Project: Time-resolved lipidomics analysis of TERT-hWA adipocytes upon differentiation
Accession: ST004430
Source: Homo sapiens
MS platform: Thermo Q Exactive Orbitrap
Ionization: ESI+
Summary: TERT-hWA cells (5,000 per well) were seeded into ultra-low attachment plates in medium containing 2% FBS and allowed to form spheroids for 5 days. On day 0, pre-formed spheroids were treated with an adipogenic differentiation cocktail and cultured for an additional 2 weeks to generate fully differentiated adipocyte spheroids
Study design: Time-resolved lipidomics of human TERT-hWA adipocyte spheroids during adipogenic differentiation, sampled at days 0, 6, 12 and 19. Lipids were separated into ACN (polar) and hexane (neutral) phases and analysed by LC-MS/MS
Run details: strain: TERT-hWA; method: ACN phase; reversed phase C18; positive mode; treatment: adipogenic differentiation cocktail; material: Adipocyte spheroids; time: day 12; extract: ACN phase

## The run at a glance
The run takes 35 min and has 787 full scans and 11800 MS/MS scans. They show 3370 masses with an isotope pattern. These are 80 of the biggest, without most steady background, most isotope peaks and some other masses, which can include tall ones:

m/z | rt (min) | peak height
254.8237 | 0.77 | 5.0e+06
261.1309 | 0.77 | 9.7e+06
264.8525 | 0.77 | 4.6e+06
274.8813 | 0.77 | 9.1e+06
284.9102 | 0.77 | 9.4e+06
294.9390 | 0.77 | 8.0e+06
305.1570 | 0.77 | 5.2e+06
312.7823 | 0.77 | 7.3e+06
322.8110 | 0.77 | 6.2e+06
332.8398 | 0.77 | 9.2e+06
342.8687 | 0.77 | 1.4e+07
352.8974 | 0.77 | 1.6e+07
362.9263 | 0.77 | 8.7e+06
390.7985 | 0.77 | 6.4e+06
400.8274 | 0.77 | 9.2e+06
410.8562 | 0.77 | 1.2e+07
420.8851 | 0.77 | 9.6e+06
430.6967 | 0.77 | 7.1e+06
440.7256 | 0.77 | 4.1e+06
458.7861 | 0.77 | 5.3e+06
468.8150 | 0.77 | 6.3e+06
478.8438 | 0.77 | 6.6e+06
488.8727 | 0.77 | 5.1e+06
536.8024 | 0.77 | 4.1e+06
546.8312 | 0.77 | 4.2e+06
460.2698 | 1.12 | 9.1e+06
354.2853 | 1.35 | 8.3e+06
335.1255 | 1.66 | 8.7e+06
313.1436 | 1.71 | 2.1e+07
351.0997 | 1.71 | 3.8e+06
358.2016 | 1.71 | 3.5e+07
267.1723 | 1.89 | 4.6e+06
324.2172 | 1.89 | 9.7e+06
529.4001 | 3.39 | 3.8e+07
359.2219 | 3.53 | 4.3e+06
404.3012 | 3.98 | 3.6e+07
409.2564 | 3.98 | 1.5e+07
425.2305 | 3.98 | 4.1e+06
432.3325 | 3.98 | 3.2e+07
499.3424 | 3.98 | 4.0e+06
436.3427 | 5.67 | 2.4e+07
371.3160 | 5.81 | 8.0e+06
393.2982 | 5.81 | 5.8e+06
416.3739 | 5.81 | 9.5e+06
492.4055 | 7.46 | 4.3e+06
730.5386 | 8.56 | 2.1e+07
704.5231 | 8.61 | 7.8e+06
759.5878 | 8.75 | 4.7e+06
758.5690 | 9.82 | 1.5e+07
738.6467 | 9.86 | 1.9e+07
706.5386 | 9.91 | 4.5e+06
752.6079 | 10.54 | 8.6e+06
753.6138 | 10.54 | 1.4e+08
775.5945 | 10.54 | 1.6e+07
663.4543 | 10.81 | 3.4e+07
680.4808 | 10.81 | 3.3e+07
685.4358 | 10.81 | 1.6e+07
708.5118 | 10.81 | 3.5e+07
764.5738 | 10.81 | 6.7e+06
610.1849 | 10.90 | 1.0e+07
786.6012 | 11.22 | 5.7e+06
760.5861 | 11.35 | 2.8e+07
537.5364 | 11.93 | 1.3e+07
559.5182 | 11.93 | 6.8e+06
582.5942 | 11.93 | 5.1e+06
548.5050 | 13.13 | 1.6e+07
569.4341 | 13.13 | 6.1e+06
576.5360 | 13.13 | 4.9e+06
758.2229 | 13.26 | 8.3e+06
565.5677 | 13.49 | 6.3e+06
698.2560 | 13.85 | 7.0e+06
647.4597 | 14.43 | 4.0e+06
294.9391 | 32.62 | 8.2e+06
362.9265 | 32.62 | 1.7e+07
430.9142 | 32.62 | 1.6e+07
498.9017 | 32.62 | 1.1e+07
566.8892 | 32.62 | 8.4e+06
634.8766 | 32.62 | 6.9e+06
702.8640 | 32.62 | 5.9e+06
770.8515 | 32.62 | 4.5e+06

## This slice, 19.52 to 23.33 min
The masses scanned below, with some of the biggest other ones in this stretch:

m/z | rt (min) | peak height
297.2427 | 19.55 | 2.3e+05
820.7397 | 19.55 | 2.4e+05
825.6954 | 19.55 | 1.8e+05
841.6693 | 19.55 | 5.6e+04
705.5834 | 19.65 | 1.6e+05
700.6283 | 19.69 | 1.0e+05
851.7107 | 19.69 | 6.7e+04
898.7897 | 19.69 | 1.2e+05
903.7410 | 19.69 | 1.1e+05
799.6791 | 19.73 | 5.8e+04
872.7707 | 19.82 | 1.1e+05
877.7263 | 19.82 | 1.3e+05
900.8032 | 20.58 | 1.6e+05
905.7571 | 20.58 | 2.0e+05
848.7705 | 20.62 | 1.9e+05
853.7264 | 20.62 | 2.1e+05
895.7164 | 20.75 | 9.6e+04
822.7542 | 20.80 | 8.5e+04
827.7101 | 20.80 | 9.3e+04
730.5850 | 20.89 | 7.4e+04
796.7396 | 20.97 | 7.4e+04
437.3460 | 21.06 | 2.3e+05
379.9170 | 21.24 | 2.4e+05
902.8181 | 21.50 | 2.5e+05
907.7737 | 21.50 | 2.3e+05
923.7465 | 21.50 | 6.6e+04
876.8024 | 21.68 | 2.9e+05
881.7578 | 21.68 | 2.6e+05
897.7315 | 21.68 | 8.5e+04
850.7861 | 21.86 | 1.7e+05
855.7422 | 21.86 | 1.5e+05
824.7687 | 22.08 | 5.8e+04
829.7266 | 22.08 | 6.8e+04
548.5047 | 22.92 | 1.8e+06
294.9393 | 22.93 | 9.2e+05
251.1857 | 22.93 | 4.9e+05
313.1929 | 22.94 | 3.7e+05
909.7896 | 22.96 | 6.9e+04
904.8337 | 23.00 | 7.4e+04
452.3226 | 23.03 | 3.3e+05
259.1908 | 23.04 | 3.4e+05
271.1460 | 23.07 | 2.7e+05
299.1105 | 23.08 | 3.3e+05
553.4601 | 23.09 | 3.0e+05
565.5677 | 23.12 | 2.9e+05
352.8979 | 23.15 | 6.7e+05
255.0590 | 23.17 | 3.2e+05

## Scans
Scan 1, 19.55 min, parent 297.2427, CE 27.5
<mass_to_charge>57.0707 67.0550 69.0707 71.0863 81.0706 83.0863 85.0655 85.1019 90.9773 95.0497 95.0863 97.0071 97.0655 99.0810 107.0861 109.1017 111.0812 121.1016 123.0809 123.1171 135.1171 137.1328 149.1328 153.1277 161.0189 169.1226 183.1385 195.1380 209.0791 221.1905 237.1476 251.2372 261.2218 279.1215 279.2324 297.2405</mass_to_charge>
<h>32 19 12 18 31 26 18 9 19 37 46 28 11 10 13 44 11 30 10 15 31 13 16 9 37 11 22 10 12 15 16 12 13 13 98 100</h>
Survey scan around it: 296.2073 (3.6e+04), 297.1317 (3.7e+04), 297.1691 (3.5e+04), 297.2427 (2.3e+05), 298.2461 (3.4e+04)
Neutral losses: H2O to 279.2324, 2 H2O to 261.2218, CH2O2 to 251.2372. Formula candidates: C18H33O3+ 0.94. Under C18H33O3+: assigned product ions: 279.2324 C18H31O2+, 261.2218 C18H29O+, 251.2372 C17H31O+, 221.1905 C15H25O+, 195.1380 C12H19O2+, 183.1385 C11H19O2+, 169.1226 C10H17O2+, 153.1277 C10H17O+, 149.1328 C11H17+, 137.1328 C10H17+, 135.1171 C10H15+, 123.1171 C9H15+, 123.0809 C8H11O+, 121.1016 C9H13+, 111.0812 C7H11O+, 109.1017 C8H13+, 107.0861 C8H11+, 99.0810 C6H11O+, 97.0655 C6H9O+, 95.0863 C7H11+, 95.0497 C6H7O+, 85.1019 C6H13+, 85.0655 C5H9O+, 83.0863 C6H11+, 81.0706 C6H9+, 71.0863 C5H11+, 69.0707 C5H9+, 67.0550 C5H7+, 57.0707 C4H9+.

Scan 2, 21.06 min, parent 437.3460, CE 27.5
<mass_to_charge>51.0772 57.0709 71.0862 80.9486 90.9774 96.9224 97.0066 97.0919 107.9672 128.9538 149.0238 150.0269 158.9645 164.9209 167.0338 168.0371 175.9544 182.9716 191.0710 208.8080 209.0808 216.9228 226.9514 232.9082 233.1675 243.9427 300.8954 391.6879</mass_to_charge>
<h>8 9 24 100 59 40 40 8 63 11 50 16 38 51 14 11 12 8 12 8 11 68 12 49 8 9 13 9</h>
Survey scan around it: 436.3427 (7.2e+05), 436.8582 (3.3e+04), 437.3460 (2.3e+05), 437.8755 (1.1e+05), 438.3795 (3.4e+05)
The ion is C26H46NO4+. What was isolated is the M+1 isotope of that ion.

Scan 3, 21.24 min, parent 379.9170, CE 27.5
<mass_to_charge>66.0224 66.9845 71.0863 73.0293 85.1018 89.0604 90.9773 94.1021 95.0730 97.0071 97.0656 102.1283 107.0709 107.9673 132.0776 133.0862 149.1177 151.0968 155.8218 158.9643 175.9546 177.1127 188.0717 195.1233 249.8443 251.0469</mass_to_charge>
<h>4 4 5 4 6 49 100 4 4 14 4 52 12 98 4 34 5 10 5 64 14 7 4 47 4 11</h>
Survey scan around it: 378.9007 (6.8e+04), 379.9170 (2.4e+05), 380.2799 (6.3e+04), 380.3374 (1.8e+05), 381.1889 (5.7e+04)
Likely salt cluster ion: C4H4NO11Na6+. Estimated probability 0.87. The spectrum may be mixed.

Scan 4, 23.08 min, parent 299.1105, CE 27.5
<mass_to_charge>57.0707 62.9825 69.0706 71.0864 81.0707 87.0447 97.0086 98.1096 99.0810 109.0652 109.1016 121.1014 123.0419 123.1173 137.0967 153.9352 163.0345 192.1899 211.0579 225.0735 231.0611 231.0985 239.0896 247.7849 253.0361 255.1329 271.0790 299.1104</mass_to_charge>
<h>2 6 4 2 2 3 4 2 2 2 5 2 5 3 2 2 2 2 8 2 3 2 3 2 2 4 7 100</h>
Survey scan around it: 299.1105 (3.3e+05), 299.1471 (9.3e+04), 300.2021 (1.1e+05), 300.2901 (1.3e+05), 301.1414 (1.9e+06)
[M+Na]+ of C12H20O7, probably Triethyl citrate, CCOC(=O)CC(O)(CC(=O)OCC)C(=O)OCC. Estimated probability 0.82. Class: Carboxylic acids and derivatives.
Candidates for C12H20O7 [M+Na]+, with the chance of each: Triethyl citrate, CCOC(=O)CC(O)(CC(=O)OCC)C(=O)OCC, p=0.82; none of these, p=0.18
Peak formulas, by exact mass: 299.1104 = C12H20NaO7+ precursor; 271.0790 = C10H16NaO7+; 239.0896 = C10H16NaO5+; 225.0735 = C9H14NaO5+; 211.0579 = C8H12NaO5+; 137.0967 = C9H13O+; 123.1173 = C9H15+; 123.0419 = C5H8NaO2+; 121.1014 = C9H13+; 109.1016 = C8H13+; 109.0652 = C7H9O+; 99.0810 = C6H11O+; 87.0447 = C4H7O2+; 81.0707 = C6H9+; 71.0864 = C5H11+; 69.0706 = C5H9+; 57.0707 = C4H9+

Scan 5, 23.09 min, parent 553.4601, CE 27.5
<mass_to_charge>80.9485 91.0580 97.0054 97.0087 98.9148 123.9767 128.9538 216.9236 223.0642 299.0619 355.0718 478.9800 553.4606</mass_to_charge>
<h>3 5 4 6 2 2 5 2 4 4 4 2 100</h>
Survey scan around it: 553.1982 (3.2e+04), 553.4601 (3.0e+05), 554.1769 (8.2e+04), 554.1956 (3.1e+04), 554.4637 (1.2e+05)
The ion is C35H62NaO3+. Another ion of the same compound would help confirm this.

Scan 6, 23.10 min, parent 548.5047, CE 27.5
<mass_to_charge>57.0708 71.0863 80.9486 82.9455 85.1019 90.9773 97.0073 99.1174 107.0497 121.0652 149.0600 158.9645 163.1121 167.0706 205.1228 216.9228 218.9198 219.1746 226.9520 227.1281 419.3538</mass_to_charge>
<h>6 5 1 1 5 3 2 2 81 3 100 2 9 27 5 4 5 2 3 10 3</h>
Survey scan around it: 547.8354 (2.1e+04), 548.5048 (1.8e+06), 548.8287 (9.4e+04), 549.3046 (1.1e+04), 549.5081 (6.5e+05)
[M+NH4]+ of C35H62O3; probably Irganox 1076, CCCCCCCCCCCCCCCCCCOC(=O)CCc1cc(C(C)(C)C)c(O)c(C(C)(C)C)c1 or a near isomer. Estimated probability 0.83. Class: Fatty Acyls.
Peak formulas, by exact mass: 205.1228 = C13H17O2+; 167.0706 = C9H11O3+; 163.1121 = C11H15O+; 149.0600 = C9H9O2+; 107.0497 = C7H7O+; 85.1019 = C6H13+; 71.0863 = C5H11+; 57.0708 = C4H9+

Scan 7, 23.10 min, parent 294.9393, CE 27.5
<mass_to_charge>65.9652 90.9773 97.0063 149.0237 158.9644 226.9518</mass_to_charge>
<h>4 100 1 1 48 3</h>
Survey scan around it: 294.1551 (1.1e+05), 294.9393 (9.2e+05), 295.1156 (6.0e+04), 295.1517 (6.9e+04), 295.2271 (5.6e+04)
Reads as salt cluster ion. Estimated probability 0.80.

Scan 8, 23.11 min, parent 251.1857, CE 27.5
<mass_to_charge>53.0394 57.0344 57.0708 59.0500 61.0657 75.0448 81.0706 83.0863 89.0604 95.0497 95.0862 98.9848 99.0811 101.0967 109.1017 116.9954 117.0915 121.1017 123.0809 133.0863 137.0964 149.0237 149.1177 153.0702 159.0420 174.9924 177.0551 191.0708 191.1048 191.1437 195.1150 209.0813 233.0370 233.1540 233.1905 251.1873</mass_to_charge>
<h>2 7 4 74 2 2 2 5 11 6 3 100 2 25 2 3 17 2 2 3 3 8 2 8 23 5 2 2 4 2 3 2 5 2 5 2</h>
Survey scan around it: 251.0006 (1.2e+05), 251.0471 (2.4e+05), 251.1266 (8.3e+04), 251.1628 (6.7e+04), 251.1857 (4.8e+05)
Ion C12H27O5+, likely [M+H]+ of C12H26O5; structure open. Estimated probability 0.97. Class: Organooxygen compounds. The spectrum may be mixed.
Candidates for C12H26O5 [M+H]+, with the chance of each: Tetrapropylene glycol, CC(O)COC(C)COC(C)COC(C)CO, p=0.31; 1-[2-[2-(2-hydroxypropoxy)propoxy]propoxy]propan-2-ol, CC(O)COCC(C)OCC(C)OCC(C)O, p=0.06; 3-[3-[3-(3-hydroxypropoxy)propoxy]propoxy]propan-1-ol, OCCCOCCCOCCCOCCCO, p=0.05; CC(O)COC(C)COCC(C)OCC(C)O, p=0.03; none of these, p=0.55
Peak formulas, by exact mass: 251.1873 = C12H27O5+ precursor; 117.0915 = C6H13O2+; 101.0967 = C6H13O+; 95.0497 = C6H7O+; 89.0604 = C4H9O2+; 83.0863 = C6H11+; 59.0500 = C3H7O+; 57.0708 = C4H9+; 57.0344 = C3H5O+

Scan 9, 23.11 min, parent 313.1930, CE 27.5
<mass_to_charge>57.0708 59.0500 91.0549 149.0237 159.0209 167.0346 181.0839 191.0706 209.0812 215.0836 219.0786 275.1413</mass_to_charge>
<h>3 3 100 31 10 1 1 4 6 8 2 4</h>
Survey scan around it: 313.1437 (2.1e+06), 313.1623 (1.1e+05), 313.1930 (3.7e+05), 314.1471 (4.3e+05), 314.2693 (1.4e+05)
Fragments with one fitting formula: 91.0549 C7H7+. Formula candidates: C17H30O3P+ 0.32. The spectrum may be mixed.

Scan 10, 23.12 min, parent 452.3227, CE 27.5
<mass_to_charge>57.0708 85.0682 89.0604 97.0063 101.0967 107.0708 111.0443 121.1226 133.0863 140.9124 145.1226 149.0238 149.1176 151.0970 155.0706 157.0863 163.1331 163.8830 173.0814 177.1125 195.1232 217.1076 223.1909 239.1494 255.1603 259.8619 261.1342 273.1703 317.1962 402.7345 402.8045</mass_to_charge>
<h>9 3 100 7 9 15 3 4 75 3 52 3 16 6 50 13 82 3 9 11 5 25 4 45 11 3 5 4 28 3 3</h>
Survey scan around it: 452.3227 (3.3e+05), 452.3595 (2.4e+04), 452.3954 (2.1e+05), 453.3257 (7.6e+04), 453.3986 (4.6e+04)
[M+NH4]+ of C22H42O8, probably Bis[2-(2-butoxyethoxy)ethyl] hexandioate, CCCCOCCOCCOC(=O)CCCCC(=O)OCCOCCOCCCC. Estimated probability 0.72.
Candidates for C22H42O8 [M+NH4]+, with the chance of each: Bis[2-(2-butoxyethoxy)ethyl] hexandioate, CCCCOCCOCCOC(=O)CCCCC(=O)OCCOCCOCCCC, p=0.72; none of these, p=0.28
Peak formulas, by exact mass: 239.1494 = C10H23O6+; 217.1076 = C10H17O5+; 195.1232 = C8H19O5+; 177.1125 = C8H17O4+; 173.0814 = C8H13O4+; 163.1331 = C8H19O3+; 157.0863 = C8H13O3+; 155.0706 = C8H11O3+; 151.0970 = C6H15O4+; 149.1176 = C7H17O3+; 145.1226 = C8H17O2+; 133.0863 = C6H13O3+; 107.0708 = C4H11O3+; 101.0967 = C6H13O+; 89.0604 = C4H9O2+; 57.0708 = C4H9+

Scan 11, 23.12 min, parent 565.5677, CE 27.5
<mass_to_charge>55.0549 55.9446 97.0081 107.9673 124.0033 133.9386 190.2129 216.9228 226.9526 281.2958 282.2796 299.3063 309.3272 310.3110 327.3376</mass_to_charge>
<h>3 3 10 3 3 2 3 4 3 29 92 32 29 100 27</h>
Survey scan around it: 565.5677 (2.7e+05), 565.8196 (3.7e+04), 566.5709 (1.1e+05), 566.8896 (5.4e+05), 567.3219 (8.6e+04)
[M+H]+ of C36H72N2O2; probably N-[2-(hexadecanoylamino)ethyl]octadecanamide, CCCCCCCCCCCCCCCCCC(=O)NCCNC(=O)CCCCCCCCCCCCCCC or a near isomer. Estimated probability 0.73. Class: Fatty Acyls.
Peak formulas, by exact mass: 327.3376 = C20H43N2O+; 310.3110 = C20H40NO+; 309.3272 = C20H41N2+; 299.3063 = C18H39N2O+; 282.2796 = C18H36NO+; 281.2958 = C18H37N2+

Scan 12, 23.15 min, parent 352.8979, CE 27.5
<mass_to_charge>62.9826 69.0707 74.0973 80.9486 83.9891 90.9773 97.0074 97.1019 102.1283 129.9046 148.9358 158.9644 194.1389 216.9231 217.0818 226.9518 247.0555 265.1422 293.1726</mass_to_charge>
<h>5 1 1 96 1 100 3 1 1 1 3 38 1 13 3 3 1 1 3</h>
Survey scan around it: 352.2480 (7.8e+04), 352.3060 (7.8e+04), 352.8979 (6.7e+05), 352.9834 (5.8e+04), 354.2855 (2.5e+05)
Reads as inorganic or metal-containing ion. Estimated probability 0.80.

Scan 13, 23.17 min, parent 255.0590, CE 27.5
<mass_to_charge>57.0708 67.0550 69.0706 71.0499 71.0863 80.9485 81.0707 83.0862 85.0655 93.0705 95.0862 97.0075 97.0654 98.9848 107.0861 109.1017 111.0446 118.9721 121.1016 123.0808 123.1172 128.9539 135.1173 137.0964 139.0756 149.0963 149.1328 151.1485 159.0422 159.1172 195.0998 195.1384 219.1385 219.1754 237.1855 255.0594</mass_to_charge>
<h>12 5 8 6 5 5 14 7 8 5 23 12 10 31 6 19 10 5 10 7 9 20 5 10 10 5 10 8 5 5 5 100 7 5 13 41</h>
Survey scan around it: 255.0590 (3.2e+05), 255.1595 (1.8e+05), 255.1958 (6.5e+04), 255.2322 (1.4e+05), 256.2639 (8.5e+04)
Unknown. The spectrum may be mixed.

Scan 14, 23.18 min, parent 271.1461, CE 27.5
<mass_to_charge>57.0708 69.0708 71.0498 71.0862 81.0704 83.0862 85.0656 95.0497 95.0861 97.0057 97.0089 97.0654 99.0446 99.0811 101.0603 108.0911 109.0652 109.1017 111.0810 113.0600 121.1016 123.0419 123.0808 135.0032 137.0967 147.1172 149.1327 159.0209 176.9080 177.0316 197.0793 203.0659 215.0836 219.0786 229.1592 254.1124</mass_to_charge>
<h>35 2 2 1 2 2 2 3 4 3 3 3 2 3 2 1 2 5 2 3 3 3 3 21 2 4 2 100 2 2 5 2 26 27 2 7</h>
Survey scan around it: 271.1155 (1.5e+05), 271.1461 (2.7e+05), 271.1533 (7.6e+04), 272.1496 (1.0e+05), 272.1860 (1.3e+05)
Fragments with one fitting formula: 109.1017 C8H13+. The spectrum may be mixed.

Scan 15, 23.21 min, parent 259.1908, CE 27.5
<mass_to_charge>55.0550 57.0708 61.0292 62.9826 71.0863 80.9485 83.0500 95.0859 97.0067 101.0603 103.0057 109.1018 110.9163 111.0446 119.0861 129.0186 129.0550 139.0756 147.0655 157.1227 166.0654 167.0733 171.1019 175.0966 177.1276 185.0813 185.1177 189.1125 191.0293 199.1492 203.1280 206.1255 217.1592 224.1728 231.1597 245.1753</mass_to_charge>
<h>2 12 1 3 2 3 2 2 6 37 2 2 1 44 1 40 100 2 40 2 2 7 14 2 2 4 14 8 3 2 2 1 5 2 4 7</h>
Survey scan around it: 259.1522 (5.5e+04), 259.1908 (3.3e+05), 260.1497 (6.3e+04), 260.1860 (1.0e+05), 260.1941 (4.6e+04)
Ion C14H27O4+, likely [M+H]+ of C14H26O4; structure open. Estimated probability 1.00. Class: Fatty Acyls.
Peak formulas, by exact mass: 245.1753 = C13H25O4+; 189.1125 = C9H17O4+; 185.1177 = C10H17O3+; 171.1019 = C9H15O3+; 147.0655 = C6H11O4+; 129.0550 = C6H9O3+; 111.0446 = C6H7O2+; 101.0603 = C5H9O2+; 57.0708 = C4H9+

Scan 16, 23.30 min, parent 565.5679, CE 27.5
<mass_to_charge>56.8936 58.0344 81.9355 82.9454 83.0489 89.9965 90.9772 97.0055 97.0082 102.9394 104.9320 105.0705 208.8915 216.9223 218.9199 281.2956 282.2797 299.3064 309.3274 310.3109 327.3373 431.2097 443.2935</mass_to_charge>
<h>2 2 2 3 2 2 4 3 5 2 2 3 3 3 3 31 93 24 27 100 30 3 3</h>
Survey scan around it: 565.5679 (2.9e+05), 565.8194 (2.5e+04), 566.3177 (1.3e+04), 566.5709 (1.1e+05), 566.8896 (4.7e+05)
[M+H]+ of C36H72N2O2; probably N-[2-(hexadecanoylamino)ethyl]octadecanamide, CCCCCCCCCCCCCCCCCC(=O)NCCNC(=O)CCCCCCCCCCCCCCC or a near isomer. Estimated probability 0.72.
Peak formulas, by exact mass: 327.3373 = C20H43N2O+; 310.3109 = C20H40NO+; 309.3274 = C20H41N2+; 299.3064 = C18H39N2O+; 282.2797 = C18H36NO+; 281.2956 = C18H37N2+

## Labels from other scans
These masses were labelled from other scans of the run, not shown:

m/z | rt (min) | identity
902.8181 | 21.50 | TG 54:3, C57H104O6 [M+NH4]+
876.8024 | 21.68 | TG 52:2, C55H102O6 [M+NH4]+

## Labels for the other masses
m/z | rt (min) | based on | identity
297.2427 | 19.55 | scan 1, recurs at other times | not assigned (perhaps background, or a peak's tail)
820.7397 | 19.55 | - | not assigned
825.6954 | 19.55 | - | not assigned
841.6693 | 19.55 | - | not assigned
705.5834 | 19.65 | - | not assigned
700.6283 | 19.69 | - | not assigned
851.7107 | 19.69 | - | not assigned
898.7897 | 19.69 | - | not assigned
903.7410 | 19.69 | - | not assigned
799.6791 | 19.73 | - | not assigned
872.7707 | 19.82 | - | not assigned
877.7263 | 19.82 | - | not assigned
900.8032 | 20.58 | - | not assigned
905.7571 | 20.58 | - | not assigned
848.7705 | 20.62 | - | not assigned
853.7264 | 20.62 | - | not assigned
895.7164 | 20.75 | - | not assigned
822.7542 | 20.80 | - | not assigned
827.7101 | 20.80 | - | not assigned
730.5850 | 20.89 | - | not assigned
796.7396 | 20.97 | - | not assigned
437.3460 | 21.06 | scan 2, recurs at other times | perhaps an isotope peak of C26H46NO4+ (perhaps background, or a peak's tail)
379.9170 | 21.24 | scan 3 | probably a salt cluster ion
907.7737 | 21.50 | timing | probably [M+Na]+ of the molecule that gives 902.8181 (TG 54:3)
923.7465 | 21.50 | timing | probably [M+K]+ of the molecule that gives 902.8181 (TG 54:3)
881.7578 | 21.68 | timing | probably [M+Na]+ of the molecule that gives 876.8024 (TG 52:2)
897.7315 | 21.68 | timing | probably [M+K]+ of the molecule that gives 876.8024 (TG 52:2)
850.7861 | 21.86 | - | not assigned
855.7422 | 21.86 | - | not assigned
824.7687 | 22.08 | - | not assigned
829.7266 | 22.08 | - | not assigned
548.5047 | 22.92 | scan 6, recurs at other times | likely Irganox 1076 or an isomer, C35H62O3 [M+NH4]+, usually a lab contaminant (perhaps background, or a peak's tail)
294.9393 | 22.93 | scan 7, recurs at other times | probably a salt cluster ion (perhaps background, or a peak's tail)
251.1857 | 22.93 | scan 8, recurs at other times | probably C12H26O5 [M+H]+ (the spectrum may be mixed) (perhaps background, or a peak's tail)
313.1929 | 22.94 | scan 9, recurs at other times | not assigned (perhaps background, or a peak's tail)
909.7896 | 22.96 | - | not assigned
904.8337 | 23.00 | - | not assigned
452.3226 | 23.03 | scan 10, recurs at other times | likely Bis[2-(2-butoxyethoxy)ethyl] hexandioate, C22H42O8 [M+NH4]+, usually a lab contaminant (perhaps background, or a peak's tail)
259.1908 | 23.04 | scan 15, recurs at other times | probably C14H26O4 [M+H]+ (perhaps background, or a peak's tail)
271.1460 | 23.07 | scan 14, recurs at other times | not assigned (perhaps background, or a peak's tail)
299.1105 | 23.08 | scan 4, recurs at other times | likely Triethyl citrate, C12H20O7 [M+Na]+, usually a lab contaminant (perhaps background, or a peak's tail)
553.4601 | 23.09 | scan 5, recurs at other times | probably C35H62NaO3+ (perhaps background, or a peak's tail)
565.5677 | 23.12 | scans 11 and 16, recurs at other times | likely N-[2-(hexadecanoylamino)ethyl]octadecanamide or an isomer, C36H72N2O2 [M+H]+, usually a lab contaminant (perhaps background, or a peak's tail)
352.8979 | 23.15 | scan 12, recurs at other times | probably an inorganic or metal-containing ion (perhaps background, or a peak's tail)
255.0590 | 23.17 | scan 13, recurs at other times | not assigned (perhaps background, or a peak's tail)

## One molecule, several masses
- At 21.50 min, 3 masses probably come from one molecule, TG 54:3 (C57H104O6): 902.8181 [M+NH4]+, 907.7737 [M+Na]+ and 923.7465 [M+K]+.
- At 21.68 min, 3 masses probably come from one molecule, TG 52:2 (C55H102O6): 876.8024 [M+NH4]+, 881.7578 [M+Na]+ and 897.7315 [M+K]+.